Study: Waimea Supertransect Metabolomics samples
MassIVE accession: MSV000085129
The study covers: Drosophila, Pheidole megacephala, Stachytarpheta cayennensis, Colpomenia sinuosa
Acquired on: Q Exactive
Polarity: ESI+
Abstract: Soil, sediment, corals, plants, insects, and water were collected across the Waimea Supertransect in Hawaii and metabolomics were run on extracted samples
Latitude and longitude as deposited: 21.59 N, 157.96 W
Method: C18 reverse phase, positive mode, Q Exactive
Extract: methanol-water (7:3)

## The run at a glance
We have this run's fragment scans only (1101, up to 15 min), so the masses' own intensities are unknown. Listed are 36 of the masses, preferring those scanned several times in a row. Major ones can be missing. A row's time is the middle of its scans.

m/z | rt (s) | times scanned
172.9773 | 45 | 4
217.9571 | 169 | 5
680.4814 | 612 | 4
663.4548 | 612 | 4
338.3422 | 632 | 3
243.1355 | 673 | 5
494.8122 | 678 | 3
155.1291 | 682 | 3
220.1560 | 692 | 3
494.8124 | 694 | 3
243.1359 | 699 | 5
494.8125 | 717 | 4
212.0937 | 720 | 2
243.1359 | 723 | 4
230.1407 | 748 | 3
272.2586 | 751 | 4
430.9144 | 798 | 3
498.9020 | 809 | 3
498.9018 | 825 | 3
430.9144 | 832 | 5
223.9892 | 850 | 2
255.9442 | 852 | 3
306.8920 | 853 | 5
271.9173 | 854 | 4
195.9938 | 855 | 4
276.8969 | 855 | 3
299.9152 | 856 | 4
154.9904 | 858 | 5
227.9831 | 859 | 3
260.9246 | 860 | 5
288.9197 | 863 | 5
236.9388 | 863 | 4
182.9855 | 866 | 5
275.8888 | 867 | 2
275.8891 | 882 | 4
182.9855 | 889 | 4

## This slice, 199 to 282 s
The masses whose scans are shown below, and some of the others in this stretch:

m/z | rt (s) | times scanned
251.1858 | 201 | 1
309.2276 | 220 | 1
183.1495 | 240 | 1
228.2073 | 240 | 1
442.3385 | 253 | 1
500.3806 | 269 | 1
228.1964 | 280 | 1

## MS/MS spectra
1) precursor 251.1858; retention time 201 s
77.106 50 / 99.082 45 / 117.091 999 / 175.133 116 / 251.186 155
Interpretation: C12H27O5+; most likely C12H26O5 as [M+H]+. No structure assigned. Confidence 0.98. Class: Organooxygen compounds.
Structure candidates for C12H26O5 [M+H]+, most likely first: CC(O)COCC(C)OC(C)COCC(C)O: 0.29; Tetrapropylene glycol, CC(O)COC(C)COC(C)COC(C)CO: 0.18; CC(O)COC(C)COCC(C)OCC(C)O: 0.17; 1-[2-[2-(2-hydroxypropoxy)propoxy]propoxy]propan-2-ol, CC(O)COCC(C)OCC(C)OCC(C)O: 0.09; 3-[3-[3-(3-hydroxypropoxy)propoxy]propoxy]propan-1-ol, OCCCOCCCOCCCOCCCO: 0.09; something else: 0.18
Assigned peaks: 99.082 = C6H11O+; 117.091 = C6H13O2+; 175.133 = C9H19O3+ loss of C3H8O2; 251.186 = precursor

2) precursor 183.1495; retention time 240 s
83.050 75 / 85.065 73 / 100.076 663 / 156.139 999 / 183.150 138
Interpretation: Composition C10H19N2O+; not identified further. Confidence 0.99.
Assigned peaks: 83.050 = C5H7O+; 85.065 = C5H9O+ loss of C5H10N2; 100.076 = C5H10NO+ loss of C5H9N; 156.139 = C9H18NO+ loss of HCN; 183.150 = precursor

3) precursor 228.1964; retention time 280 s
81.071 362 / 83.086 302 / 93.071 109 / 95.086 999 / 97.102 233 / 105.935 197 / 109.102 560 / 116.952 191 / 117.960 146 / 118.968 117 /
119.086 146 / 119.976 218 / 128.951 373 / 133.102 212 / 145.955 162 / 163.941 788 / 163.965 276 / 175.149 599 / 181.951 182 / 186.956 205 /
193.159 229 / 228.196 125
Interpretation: Composition C13H26NO2+; not identified further. Confidence 1.00.
Assigned peaks: 81.071 = C6H9+; 83.086 = C6H11+; 93.071 = C7H9+; 95.086 = C7H11+; 97.102 = C7H13+; 109.102 = C8H13+; 119.086 = C9H11+; 133.102 = C10H13+; 175.149 = C13H19+ loss of 2 H2O + NH3; 193.159 = C13H21O+ loss of H2O + NH3; 228.196 = precursor

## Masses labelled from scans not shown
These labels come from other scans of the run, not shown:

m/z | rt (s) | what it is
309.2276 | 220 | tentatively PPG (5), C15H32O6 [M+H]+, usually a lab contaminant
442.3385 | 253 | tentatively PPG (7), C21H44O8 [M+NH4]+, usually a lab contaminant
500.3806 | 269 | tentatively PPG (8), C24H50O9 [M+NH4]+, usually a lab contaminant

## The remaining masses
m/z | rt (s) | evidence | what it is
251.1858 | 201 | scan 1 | probably C12H26O5 [M+H]+
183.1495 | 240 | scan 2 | C10H19N2O+
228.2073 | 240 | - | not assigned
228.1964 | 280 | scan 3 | C13H26NO2+